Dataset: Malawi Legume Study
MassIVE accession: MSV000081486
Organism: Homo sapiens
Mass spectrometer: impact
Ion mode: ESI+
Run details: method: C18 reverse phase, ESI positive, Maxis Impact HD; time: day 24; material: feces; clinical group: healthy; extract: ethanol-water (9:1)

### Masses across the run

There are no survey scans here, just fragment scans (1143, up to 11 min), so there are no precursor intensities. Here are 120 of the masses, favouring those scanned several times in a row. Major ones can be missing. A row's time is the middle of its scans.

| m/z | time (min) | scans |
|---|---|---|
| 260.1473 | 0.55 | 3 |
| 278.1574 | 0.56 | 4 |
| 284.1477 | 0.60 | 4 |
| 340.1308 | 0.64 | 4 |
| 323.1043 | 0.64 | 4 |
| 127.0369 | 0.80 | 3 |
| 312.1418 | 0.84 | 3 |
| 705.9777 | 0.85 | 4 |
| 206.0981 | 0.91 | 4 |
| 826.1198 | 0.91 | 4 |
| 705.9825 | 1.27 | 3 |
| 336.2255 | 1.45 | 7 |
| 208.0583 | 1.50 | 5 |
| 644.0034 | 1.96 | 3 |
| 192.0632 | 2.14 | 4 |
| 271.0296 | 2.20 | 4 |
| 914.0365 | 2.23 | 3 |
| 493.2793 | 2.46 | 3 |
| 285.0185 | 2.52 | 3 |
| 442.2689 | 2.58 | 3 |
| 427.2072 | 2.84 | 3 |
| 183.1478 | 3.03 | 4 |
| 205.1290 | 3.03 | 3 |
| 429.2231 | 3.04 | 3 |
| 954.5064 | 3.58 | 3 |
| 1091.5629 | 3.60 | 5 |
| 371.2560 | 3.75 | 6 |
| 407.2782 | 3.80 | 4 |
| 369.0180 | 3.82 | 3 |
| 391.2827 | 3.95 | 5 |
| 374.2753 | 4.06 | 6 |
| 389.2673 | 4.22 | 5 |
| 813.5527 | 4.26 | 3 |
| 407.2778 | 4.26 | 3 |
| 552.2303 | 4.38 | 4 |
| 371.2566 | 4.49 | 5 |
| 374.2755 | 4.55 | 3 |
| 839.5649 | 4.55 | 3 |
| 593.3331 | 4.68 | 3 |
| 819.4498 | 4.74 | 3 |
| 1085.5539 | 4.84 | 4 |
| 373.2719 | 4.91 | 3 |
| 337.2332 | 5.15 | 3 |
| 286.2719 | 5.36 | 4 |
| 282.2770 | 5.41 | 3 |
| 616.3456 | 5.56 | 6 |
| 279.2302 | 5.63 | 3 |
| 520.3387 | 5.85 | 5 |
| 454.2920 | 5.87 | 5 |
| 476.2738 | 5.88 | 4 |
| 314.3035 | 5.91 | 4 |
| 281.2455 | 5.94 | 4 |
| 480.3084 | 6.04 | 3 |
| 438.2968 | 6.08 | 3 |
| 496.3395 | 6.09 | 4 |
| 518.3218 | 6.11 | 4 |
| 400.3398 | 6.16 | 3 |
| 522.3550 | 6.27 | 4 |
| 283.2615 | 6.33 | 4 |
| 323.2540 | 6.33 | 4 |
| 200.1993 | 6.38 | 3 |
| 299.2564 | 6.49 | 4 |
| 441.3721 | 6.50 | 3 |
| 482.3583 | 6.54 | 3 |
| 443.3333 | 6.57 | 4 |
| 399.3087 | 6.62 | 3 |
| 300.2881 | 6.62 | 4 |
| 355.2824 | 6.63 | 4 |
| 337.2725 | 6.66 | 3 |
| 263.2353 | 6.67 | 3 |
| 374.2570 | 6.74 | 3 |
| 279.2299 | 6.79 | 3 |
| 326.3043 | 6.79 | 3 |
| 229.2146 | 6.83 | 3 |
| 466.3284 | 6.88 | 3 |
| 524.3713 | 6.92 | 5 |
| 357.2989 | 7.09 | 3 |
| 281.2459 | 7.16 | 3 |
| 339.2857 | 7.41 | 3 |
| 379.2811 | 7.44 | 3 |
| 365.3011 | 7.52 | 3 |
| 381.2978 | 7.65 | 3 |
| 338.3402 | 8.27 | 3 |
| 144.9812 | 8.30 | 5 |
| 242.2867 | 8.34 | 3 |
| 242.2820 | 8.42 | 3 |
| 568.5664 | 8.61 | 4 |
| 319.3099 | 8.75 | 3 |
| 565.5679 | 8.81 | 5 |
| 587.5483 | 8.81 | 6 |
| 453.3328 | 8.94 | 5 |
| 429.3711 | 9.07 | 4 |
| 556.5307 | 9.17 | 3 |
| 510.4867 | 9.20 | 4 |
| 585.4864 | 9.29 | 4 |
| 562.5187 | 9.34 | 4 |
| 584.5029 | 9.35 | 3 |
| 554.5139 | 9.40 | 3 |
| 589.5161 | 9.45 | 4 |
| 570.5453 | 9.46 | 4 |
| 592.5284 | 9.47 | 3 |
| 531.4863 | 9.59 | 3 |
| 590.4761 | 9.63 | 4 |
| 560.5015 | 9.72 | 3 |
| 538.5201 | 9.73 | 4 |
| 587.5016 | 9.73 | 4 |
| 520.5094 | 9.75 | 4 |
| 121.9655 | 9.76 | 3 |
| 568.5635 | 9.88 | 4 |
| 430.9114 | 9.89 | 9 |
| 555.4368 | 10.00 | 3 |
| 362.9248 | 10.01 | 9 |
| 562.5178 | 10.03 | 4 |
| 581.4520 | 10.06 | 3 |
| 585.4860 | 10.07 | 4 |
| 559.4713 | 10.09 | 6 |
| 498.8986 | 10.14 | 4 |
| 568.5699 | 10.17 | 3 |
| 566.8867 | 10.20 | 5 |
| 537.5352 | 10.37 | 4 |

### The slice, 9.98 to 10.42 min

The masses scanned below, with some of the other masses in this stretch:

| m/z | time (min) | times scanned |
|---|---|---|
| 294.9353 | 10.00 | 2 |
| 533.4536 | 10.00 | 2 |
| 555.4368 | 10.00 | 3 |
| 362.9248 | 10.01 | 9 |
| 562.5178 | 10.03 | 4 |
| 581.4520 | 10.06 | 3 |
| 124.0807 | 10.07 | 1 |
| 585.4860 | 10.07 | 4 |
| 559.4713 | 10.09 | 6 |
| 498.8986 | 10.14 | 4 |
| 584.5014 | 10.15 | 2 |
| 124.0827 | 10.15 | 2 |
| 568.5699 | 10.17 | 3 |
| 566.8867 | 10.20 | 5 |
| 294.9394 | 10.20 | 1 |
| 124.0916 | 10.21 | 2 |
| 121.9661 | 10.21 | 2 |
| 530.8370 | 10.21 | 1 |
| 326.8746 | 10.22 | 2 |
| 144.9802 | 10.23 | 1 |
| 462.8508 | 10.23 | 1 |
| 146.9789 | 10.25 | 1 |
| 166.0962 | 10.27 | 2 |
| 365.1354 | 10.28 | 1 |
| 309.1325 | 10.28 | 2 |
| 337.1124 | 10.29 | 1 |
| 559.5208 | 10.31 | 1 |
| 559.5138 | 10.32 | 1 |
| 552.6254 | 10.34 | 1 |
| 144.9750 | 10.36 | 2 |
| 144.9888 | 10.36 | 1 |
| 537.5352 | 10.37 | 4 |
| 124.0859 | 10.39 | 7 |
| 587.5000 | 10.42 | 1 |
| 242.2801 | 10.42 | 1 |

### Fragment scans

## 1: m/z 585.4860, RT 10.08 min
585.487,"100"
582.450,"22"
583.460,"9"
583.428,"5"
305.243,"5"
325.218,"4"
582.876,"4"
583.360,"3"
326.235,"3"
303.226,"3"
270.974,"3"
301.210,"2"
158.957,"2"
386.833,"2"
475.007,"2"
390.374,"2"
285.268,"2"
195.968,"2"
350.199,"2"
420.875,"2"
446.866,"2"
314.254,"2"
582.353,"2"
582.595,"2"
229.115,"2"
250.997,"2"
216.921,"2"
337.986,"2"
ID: Tentative composition C36H66NaO4+. This scan alone may not settle the call.

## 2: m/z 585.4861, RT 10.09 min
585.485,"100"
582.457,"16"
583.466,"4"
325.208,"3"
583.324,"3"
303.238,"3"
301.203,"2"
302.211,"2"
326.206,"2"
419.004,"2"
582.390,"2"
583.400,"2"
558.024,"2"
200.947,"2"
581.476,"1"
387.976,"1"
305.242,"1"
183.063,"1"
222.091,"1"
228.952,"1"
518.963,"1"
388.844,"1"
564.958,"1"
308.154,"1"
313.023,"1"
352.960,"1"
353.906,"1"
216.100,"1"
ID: Tentative composition C36H66NaO4+. Another ion of the same compound would help confirm this.

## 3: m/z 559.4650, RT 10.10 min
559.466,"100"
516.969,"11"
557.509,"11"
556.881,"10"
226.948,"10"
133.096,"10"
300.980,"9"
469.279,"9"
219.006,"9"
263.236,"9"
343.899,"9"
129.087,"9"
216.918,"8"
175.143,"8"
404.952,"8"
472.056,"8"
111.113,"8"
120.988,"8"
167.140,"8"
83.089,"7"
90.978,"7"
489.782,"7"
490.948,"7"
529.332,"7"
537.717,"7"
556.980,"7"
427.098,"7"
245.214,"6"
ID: Tentative composition C36H63O4+. This scan alone may not settle the call.

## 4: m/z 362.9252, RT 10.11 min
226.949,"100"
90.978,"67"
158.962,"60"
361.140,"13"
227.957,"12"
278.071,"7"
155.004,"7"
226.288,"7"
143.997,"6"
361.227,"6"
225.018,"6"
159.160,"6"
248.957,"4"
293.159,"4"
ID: Reads as salt cluster ion. Confidence 0.80.

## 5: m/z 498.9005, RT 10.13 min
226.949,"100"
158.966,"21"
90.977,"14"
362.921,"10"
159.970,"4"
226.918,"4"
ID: Reads as salt cluster ion. Confidence 0.80.

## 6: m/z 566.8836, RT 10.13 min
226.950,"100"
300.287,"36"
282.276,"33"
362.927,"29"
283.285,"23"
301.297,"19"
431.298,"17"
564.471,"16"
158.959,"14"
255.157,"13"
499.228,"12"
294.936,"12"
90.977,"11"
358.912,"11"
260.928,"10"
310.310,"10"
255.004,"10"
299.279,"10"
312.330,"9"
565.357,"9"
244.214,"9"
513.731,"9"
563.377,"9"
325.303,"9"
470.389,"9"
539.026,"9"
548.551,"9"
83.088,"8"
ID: Reads as inorganic or metal-containing ion. This scan alone may not settle the call. Confidence 0.54.

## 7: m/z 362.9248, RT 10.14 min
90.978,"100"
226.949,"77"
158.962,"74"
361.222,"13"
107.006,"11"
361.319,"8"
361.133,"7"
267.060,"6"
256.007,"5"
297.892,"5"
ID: Reads as salt cluster ion. Confidence 0.80.

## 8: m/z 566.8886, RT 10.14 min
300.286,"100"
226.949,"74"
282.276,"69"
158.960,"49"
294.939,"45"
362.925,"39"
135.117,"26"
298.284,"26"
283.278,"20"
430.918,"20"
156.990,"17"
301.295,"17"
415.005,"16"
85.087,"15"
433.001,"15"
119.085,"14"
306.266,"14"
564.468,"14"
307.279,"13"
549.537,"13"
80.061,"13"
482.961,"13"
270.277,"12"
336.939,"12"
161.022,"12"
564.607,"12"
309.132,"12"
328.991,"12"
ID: Reads as salt cluster ion. This scan alone may not settle the call. Confidence 0.57.

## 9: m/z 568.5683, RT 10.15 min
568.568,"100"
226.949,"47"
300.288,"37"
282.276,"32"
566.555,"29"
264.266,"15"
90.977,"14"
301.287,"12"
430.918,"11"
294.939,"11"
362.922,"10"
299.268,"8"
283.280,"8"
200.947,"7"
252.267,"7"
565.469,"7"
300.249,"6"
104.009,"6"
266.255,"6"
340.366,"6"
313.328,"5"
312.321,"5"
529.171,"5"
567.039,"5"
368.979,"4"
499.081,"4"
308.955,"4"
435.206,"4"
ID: Composition C36H74NO3+; not identified further. This scan alone may not settle the call.

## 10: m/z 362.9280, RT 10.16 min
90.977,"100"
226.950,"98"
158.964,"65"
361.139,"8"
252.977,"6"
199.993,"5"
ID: Reads as salt cluster ion. Confidence 0.97.

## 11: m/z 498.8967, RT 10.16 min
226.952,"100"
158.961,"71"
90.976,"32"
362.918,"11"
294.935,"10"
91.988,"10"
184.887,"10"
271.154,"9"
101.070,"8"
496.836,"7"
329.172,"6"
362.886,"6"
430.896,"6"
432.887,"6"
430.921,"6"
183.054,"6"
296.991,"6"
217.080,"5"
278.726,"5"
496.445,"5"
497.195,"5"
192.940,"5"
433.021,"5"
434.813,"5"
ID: Reads as inorganic or metal-containing ion. Confidence 0.80.

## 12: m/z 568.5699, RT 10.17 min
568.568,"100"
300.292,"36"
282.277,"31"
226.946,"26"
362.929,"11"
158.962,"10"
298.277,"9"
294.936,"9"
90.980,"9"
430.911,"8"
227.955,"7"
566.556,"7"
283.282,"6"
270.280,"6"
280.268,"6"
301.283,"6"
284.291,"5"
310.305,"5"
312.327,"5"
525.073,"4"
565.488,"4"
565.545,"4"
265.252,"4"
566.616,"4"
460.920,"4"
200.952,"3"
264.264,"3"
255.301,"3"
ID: Composition C36H74NO3+; not identified further. This scan alone may not settle the call.

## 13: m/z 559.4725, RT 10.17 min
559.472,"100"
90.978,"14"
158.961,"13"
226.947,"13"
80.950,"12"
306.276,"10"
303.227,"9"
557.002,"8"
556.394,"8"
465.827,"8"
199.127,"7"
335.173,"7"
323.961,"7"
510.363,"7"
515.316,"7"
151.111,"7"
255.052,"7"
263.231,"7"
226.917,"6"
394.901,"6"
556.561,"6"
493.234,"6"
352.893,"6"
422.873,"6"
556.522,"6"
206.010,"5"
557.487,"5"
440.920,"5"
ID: Tentative composition C36H63O4+. This scan alone may not settle the call.

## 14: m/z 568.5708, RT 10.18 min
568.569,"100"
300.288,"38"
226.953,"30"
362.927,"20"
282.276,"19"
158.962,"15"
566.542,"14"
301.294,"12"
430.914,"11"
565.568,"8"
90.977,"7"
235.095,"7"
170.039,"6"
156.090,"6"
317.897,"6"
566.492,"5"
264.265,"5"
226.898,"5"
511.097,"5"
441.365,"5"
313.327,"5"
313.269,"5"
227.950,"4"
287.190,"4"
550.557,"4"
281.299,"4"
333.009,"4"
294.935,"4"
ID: Tentative composition C36H74NO3+. This scan alone may not settle the call.

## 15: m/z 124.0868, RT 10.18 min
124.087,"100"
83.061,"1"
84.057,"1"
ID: Composition C6H10N3+; not identified further. This scan alone may not settle the call. Confidence 0.97.
Peaks: 124.087 = C6H10N3+ (precursor); 84.057 = C3H6N3+ (C3H4 lost); 83.061 = C4H7N2+ (C2H3N lost)

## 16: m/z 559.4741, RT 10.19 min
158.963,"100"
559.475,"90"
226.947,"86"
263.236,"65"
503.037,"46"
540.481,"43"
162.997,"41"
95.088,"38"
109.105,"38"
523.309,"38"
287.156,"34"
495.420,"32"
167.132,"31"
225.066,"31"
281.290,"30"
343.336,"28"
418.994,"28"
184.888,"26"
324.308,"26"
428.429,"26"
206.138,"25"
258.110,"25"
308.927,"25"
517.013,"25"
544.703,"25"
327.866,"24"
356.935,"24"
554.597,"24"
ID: Tentative composition C36H63O4+. This scan alone may not settle the call.

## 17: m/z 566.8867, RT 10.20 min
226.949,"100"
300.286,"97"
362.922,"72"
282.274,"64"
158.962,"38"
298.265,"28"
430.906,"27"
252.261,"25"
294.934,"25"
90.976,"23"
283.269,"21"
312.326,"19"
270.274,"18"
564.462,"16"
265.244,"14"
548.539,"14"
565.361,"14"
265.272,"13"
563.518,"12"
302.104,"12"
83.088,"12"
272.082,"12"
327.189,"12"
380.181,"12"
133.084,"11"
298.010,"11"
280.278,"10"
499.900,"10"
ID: Reads as salt cluster ion. This scan alone may not settle the call. Confidence 0.56.

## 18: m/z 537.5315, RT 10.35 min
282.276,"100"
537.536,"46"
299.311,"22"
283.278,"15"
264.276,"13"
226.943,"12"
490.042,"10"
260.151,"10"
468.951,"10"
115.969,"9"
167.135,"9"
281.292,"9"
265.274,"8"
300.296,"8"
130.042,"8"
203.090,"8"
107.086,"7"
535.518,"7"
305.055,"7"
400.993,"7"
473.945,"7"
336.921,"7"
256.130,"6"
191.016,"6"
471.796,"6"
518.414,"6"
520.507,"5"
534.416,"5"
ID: Tentative composition C34H69N2O2+. Some main peaks are unassigned, so the spectrum may be mixed.

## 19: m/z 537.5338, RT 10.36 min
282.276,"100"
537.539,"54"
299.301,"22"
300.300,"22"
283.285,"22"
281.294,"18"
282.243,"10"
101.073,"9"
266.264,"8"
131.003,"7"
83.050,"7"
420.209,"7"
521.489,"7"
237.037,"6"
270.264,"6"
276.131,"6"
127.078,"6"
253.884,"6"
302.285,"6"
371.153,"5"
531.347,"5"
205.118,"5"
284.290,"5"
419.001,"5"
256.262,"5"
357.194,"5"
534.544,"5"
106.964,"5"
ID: Tentative composition C34H69N2O2+. Confidence 0.58.
Peaks: 537.539 = C34H69N2O2+ (precursor); 282.276 = C18H36NO+; 282.243 = C17H32NO2+; 281.294 = C18H37N2+; 256.262 = C16H34NO+; 83.050 = C5H7O+
Chance of each structure for C34H68N2O2 [M+H]+: 0.39 N-[2-(hexadecanoylamino)ethyl]hexadecanamide, CCCCCCCCCCCCCCCC(=O)NCCNC(=O)CCCCCCCCCCCCCCC; 0.61 something else

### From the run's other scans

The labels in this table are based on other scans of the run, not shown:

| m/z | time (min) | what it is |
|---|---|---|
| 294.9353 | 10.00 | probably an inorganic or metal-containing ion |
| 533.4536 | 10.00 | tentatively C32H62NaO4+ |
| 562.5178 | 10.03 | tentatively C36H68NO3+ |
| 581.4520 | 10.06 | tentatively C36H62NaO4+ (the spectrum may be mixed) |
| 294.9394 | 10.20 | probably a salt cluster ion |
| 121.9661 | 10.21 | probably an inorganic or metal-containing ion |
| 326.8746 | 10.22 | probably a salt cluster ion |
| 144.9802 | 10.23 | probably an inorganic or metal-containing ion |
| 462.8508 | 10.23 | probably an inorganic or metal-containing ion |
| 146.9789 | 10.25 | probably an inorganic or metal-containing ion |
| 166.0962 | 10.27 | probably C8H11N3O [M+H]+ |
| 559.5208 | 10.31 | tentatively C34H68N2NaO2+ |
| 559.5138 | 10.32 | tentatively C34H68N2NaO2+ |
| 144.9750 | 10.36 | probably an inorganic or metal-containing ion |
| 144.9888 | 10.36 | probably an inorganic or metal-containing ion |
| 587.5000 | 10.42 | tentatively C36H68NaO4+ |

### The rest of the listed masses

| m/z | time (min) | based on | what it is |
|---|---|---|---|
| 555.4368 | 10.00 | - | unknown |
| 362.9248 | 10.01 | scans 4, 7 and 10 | probably a salt cluster ion |
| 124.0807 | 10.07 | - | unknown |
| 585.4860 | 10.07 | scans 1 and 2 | tentatively C36H66NaO4+ |
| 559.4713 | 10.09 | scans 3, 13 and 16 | tentatively C36H63O4+ |
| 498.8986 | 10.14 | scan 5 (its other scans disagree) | probably a salt cluster ion |
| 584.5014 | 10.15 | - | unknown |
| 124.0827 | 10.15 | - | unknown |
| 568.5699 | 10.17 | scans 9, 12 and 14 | probably C36H74NO3+ |
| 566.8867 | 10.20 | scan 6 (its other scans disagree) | probably an inorganic or metal-containing ion |
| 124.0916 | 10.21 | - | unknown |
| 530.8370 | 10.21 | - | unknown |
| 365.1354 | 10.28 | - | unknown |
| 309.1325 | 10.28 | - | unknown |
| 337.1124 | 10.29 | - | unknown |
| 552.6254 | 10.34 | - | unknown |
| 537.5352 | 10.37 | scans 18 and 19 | tentatively C34H69N2O2+ (the spectrum may be mixed) |
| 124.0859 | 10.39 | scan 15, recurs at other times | probably C6H10N3+ (perhaps background, or a peak's tail) |
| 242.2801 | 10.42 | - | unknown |